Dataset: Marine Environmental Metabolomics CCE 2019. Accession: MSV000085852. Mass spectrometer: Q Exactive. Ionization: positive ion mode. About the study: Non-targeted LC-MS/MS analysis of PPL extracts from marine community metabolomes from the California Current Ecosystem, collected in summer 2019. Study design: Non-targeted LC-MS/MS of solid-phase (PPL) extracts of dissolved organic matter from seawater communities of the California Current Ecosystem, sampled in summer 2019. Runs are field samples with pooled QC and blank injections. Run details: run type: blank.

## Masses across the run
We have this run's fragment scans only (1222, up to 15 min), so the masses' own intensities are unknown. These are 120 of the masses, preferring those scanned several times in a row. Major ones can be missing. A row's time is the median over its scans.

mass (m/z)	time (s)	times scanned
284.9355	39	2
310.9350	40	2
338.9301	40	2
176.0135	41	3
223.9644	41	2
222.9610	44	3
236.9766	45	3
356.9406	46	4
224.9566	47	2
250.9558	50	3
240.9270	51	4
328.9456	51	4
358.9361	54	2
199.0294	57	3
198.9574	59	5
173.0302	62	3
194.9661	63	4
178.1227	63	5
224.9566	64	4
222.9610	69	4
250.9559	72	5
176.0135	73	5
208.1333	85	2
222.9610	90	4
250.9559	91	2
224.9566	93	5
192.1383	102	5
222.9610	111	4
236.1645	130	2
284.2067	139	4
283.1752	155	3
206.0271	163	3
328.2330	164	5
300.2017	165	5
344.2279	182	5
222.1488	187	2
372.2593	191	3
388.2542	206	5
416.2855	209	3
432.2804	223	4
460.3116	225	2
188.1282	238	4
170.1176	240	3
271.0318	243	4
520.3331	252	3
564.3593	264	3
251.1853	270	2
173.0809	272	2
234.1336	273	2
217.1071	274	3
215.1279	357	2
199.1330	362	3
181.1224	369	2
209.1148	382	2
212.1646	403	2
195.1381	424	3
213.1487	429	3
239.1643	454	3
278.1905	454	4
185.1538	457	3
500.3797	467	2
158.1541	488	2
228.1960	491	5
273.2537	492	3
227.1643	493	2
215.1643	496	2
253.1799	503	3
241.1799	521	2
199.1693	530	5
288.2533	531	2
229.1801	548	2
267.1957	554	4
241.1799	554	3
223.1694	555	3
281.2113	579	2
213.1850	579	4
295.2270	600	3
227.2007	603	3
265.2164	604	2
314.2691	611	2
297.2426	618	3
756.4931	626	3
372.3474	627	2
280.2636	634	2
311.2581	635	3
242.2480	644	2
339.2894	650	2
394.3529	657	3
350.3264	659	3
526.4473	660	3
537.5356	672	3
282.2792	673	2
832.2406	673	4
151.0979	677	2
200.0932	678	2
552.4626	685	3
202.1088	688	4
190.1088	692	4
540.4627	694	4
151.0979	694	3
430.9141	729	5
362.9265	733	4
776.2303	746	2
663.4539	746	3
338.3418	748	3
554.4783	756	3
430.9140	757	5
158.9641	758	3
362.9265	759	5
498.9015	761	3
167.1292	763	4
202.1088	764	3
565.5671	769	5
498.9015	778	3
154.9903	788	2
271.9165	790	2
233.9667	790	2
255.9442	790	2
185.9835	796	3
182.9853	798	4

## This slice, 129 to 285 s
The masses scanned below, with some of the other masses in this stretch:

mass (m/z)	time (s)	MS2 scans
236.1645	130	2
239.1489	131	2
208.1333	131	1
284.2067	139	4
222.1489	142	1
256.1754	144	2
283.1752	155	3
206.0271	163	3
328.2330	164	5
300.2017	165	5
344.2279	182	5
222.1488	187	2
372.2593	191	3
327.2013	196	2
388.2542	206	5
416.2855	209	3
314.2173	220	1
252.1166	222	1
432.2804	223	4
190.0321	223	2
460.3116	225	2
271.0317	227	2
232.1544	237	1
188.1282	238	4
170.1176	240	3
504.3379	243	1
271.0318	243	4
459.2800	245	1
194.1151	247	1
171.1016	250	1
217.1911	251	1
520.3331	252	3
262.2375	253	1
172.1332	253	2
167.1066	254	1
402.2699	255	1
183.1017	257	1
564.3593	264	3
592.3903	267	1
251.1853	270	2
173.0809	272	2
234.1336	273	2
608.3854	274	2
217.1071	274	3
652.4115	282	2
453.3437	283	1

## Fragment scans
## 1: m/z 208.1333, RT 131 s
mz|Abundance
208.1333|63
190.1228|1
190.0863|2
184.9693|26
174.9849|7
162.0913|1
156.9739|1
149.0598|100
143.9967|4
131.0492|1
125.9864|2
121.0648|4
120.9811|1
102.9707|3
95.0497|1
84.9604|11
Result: [M]+ of C12H18NO2, probably Benzoylcholine, C[N+](C)(C)CCOC(=O)c1ccccc1. Likely class: Benzene and substituted derivatives.
Peak assignments: 121.0648 C8H9O+ (loss of C4H9NO); 149.0598 C9H9O2+ (loss of C3H9N); 208.1333 precursor
Ranked candidates for C12H18NO2 [M]+: Benzoylcholine, C[N+](C)(C)CCOC(=O)c1ccccc1 (0.80); other (0.20)

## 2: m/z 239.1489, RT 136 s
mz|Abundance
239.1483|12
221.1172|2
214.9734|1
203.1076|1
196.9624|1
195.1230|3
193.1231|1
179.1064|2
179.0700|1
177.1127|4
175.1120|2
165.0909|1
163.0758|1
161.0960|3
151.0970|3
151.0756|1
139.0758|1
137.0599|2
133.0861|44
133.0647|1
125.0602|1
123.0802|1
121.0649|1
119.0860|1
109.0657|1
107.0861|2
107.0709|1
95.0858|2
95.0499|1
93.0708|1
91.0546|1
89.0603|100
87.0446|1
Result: Ion formula C10H23O6+; adduct and structure open. Possibly formed in the source.
Peak assignments: 89.0603 C4H9O2+; 133.0861 C6H13O3+; 239.1483 precursor

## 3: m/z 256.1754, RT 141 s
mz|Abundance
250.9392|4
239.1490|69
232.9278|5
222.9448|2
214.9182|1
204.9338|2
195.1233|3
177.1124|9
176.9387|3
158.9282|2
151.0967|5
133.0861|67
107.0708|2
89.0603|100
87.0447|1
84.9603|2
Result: C10H22O6, seen as [M+NH4]+; assigned to pentaethylene glycol, OCCOCCOCCOCCOCCO. Likely class: Organooxygen compounds.
Peak assignments: 89.0603 C4H9O2+; 133.0861 C6H13O3+; 151.0967 C6H15O4+; 177.1124 C8H17O4+; 239.1490 C10H23O6+ (loss of NH3)
Ranked candidates for C10H22O6 [M+NH4]+: pentaethylene glycol, OCCOCCOCCOCCOCCO (0.91); other (0.09)

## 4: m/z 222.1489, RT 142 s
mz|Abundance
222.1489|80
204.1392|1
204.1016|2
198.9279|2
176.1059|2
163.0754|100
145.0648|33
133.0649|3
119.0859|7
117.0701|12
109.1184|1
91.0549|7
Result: Ion formula C13H20NO2+; adduct and structure open.
Peak assignments: 91.0549 C7H7+; 117.0701 C9H9+; 119.0859 C9H11+; 145.0648 C10H9O+; 163.0754 C10H11O2+ (loss of C3H9N); 222.1489 precursor

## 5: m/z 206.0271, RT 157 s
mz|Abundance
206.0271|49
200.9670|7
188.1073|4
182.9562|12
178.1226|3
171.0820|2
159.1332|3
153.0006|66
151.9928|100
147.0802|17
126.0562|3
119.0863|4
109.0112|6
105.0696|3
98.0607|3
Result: Ranked ion formulas (unconfirmed): C10H8NO2S+ 0.94. Under C10H8NO2S+: assigned product ions: 153.0006 C7H5O2S+, 109.0112 C6H5S+. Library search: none.

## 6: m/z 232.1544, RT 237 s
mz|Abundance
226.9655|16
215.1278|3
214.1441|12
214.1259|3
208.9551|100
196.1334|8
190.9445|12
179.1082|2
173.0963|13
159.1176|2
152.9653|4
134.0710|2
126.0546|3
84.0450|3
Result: Ion formula probably C11H22NO4+. This spectrum alone may not be enough to confirm it. Some main peaks are unassigned, so the spectrum may be mixed.

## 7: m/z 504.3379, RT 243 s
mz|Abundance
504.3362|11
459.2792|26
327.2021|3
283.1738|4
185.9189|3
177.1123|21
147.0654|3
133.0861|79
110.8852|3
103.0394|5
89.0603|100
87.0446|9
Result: Tentatively CCOCCOCCOCCOCCOCCOCCOCCOCCOCCOCCO (C22H46O11, [M+NH4]+). Likely class: Organooxygen compounds.
Peak assignments: 87.0446 C4H7O2+; 89.0603 C4H9O2+; 103.0394 C4H7O3+; 133.0861 C6H13O3+; 177.1123 C8H17O4+; 504.3362 precursor
Ranked candidates for C22H46O11 [M+NH4]+: CCOCCOCCOCCOCCOCCOCCOCCOCCOCCOCCO (0.64); OCCOCCOCCOCCOCCCCOCCOCCOCCOCCOCCO (0.03); other (0.33)

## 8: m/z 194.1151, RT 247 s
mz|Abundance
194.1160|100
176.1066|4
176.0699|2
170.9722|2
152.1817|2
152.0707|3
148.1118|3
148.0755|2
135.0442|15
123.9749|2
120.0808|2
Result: Ion formula C9H17NNaO2+; adduct and structure open. Another ion of the same compound would help confirm this.

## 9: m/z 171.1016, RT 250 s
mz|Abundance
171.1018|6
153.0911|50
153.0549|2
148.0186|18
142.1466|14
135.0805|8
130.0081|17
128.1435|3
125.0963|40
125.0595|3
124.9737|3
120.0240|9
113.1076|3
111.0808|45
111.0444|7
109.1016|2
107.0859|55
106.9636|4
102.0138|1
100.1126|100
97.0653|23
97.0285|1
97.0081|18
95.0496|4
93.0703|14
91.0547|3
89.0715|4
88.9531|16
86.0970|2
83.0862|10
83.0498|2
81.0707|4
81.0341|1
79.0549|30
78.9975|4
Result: Likely formula C9H14O3 ([M+H]+, ion C9H15O3+).
Peak assignments: 79.0549 C6H7+ (loss of C3H8O3); 83.0862 C6H11+ (loss of C3H4O3); 93.0703 C7H9+ (loss of C2H6O3); 97.0653 C6H9O+ (loss of C3H6O2); 107.0859 C8H11+ (loss of CH2O2 + H2O); 111.0444 C6H7O2+ (loss of C3H8O); 111.0808 C7H11O+ (loss of C2H4O2); 125.0963 C8H13O+ (loss of CH2O2); 135.0805 C9H11O+ (loss of 2 H2O); 153.0911 C9H13O2+ (loss of H2O); 171.1018 precursor

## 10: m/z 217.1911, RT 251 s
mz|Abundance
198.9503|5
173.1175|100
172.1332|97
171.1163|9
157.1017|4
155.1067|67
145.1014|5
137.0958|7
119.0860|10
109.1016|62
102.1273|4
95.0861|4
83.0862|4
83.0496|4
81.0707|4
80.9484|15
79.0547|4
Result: Ion formula probably C11H25N2O2+. Another ion of the same compound would help confirm this.

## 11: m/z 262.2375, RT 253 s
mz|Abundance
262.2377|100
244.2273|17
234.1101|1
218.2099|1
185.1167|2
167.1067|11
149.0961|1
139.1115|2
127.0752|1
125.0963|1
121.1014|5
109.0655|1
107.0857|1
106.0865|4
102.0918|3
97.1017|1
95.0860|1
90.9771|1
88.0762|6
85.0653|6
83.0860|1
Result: Precursor loses H2O to 244.2273. By mass alone: 106.0865 C4H12NO2+, 102.0918 C5H12NO+, 88.0762 C4H10NO+. Formula: undetermined. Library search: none.

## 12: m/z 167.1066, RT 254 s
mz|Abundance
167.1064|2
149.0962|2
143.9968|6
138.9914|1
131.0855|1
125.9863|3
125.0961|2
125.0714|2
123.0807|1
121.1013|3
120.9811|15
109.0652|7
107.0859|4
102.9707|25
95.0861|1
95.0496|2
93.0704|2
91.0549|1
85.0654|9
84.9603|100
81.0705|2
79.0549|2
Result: Likely formula C10H14O2 ([M+H]+, ion C10H15O2+). Some main peaks are unassigned, so the spectrum may be mixed.

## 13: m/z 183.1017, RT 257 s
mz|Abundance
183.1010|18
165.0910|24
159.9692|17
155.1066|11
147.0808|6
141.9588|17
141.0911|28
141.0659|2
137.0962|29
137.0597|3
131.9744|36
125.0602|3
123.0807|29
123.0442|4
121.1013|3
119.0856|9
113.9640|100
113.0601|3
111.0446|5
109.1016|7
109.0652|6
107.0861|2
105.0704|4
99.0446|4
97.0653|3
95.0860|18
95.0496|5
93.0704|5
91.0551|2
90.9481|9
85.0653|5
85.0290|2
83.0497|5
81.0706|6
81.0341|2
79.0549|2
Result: Likely formula C10H14O3 ([M+H]+, ion C10H15O3+). Some main peaks are unassigned, so the spectrum may be mixed.

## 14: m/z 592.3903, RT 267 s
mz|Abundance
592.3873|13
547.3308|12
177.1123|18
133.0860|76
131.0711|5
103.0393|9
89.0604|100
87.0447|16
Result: Likely formula C26H54O13 ([M+NH4]+, ion C26H58NO13+).
Peak assignments: 87.0447 C4H7O2+; 89.0604 C4H9O2+; 103.0393 C4H7O3+; 131.0711 C6H11O3+; 133.0860 C6H13O3+; 177.1123 C8H17O4+; 592.3873 precursor
Ranked candidates for C26H54O13 [M+NH4]+: CCOCCOCCOCCOCCOCCOCCOCCOCCOCCOCCOCCOCCO (0.43); OCCOCCOCCOCCOCCOCCCCOCCOCCOCCOCCOCCOCCO (0.05); other (0.52)

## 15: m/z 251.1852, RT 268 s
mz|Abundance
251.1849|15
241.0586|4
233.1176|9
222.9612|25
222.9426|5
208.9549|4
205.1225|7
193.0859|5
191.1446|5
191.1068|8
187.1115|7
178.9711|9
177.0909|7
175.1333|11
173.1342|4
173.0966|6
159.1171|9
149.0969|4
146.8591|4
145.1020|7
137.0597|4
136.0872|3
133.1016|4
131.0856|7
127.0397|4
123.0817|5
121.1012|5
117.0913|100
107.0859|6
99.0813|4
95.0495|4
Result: Likely formula C12H26O5 ([M+H]+, ion C12H27O5+). Likely class: Organooxygen compounds. This scan alone may not settle the call.
Peak assignments: 95.0495 C6H7O+; 107.0859 C8H11+; 117.0913 C6H13O2+; 121.1012 C9H13+; 123.0817 C8H11O+; 131.0856 C10H11+; 175.1333 C9H19O3+ (loss of C3H8O2); 251.1849 precursor
Ranked candidates for C12H26O5 [M+H]+: CC(O)COCC(C)OC(C)COCC(C)O (0.26); Tetrapropylene glycol, CC(O)COC(C)COC(C)COC(C)CO (0.16); CC(O)COC(C)COCC(C)OCC(C)O (0.15); 1-[2-[2-(2-hydroxypropoxy)propoxy]propoxy]propan-2-ol, CC(O)COCC(C)OCC(C)OCC(C)O (0.08); 3-[3-[3-(3-hydroxypropoxy)propoxy]propoxy]propan-1-ol, OCCCOCCCOCCCOCCCO (0.08); other (0.27)

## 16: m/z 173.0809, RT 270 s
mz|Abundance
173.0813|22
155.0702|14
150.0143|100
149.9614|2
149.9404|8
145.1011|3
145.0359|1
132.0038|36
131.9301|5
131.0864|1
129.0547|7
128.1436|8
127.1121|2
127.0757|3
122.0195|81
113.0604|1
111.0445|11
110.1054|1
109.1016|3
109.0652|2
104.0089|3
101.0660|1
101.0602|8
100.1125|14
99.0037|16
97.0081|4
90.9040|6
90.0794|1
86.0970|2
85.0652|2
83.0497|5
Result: Ion formula C8H13O4+; adduct and structure open. This scan alone may not settle the call. Some main peaks are unassigned, so the spectrum may be mixed.

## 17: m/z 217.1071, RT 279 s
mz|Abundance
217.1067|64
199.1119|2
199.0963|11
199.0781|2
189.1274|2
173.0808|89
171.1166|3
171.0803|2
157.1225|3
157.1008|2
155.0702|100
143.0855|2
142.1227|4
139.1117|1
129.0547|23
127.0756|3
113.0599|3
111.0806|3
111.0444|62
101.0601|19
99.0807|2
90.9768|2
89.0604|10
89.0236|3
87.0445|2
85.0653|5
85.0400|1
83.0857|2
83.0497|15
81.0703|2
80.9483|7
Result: Tentatively Lactone G (AA-DEG), O=C1CCCCC(=O)OCCOCCO1 (C10H16O5, [M+H]+).
Peak assignments: 83.0497 C5H7O+; 85.0653 C5H9O+; 89.0604 C4H9O2+; 101.0601 C5H9O2+; 111.0444 C6H7O2+; 129.0547 C6H9O3+ (loss of C4H8O2); 155.0702 C8H11O3+ (loss of C2H6O2); 173.0808 C8H13O4+ (loss of C2H4O); 199.0963 C10H15O4+ (loss of H2O); 217.1067 precursor
Ranked candidates for C10H16O5 [M+H]+: Lactone G (AA-DEG), O=C1CCCCC(=O)OCCOCCO1 (0.62); other (0.38)

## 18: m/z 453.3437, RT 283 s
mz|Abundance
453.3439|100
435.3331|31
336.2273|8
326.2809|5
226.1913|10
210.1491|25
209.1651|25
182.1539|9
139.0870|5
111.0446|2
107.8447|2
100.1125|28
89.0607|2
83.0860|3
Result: Ion formula C24H45N4O4+; adduct and structure open. Likely class: Lactams.
Peak assignments: 83.0860 C6H11+; 100.1125 C6H14N+; 111.0446 C6H7O2+; 139.0870 C7H11N2O+; 182.1539 C11H20NO+; 209.1651 C12H21N2O+; 210.1491 C12H20NO2+; 226.1913 C12H24N3O+; 326.2809 C18H36N3O2+; 453.3439 precursor

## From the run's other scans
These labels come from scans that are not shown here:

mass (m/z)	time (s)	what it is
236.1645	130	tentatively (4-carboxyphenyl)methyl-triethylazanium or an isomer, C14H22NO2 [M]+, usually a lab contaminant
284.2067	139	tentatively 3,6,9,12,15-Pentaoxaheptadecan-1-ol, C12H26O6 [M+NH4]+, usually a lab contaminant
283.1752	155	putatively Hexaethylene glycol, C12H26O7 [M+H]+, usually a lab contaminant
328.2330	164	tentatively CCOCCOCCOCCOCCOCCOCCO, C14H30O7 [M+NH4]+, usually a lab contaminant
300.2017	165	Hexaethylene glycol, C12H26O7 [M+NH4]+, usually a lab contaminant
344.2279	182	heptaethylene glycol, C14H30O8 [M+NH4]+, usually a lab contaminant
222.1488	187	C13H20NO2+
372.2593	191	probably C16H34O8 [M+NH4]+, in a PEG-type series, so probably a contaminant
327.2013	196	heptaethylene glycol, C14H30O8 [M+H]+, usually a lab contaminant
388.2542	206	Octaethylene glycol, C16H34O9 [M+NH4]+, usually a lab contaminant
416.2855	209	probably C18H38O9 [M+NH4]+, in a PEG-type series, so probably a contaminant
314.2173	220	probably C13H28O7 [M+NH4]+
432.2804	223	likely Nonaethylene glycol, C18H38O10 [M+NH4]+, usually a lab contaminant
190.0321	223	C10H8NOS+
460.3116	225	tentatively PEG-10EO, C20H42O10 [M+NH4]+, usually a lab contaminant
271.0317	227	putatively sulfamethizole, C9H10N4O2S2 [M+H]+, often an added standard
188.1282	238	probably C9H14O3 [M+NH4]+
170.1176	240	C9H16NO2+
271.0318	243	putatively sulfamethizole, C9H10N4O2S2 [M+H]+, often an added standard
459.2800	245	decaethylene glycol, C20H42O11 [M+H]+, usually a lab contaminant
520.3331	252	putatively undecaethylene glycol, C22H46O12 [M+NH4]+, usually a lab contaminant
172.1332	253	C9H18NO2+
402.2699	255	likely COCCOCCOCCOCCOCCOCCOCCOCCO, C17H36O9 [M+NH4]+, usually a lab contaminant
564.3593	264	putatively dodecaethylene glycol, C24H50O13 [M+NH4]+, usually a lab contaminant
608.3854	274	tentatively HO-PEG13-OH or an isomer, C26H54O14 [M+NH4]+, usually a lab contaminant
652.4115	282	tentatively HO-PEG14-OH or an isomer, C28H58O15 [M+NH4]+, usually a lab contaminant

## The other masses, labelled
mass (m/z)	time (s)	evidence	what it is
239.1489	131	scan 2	C10H23O6+, in a PEG-type series, so probably a contaminant
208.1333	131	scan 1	likely Benzoylcholine, C12H18NO2 [M]+
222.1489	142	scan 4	C13H20NO2+
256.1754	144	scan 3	pentaethylene glycol, C10H22O6 [M+NH4]+, usually a lab contaminant
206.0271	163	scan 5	no label
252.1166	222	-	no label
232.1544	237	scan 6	tentatively C11H22NO4+ (the spectrum may be mixed)
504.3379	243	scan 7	tentatively CCOCCOCCOCCOCCOCCOCCOCCOCCOCCOCCO, C22H46O11 [M+NH4]+, usually a lab contaminant
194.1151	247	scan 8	probably C9H17NNaO2+
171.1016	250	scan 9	probably C9H14O3 [M+H]+
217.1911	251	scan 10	tentatively C11H25N2O2+
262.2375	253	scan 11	no label
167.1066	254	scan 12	probably C10H14O2 [M+H]+ (the spectrum may be mixed)
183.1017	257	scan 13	probably C10H14O3 [M+H]+ (the spectrum may be mixed)
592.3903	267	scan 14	probably C26H54O13 [M+NH4]+, in a PEG-type series, so probably a contaminant
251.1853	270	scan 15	probably C12H26O5 [M+H]+
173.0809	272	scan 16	probably C8H13O4+ (the spectrum may be mixed)
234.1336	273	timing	probably [M+NH4]+ of the molecule that gives 217.1071 (tentatively Lactone G (AA-DEG)), usually a lab contaminant
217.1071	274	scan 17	tentatively Lactone G (AA-DEG), C10H16O5 [M+H]+, usually a lab contaminant
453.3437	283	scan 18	C24H45N4O4+

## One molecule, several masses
- At 274 s, 2 masses probably come from one molecule, tentatively Lactone G (AA-DEG) (C10H16O5), usually a lab contaminant: 217.1071 [M+H]+ and 234.1336 [M+NH4]+.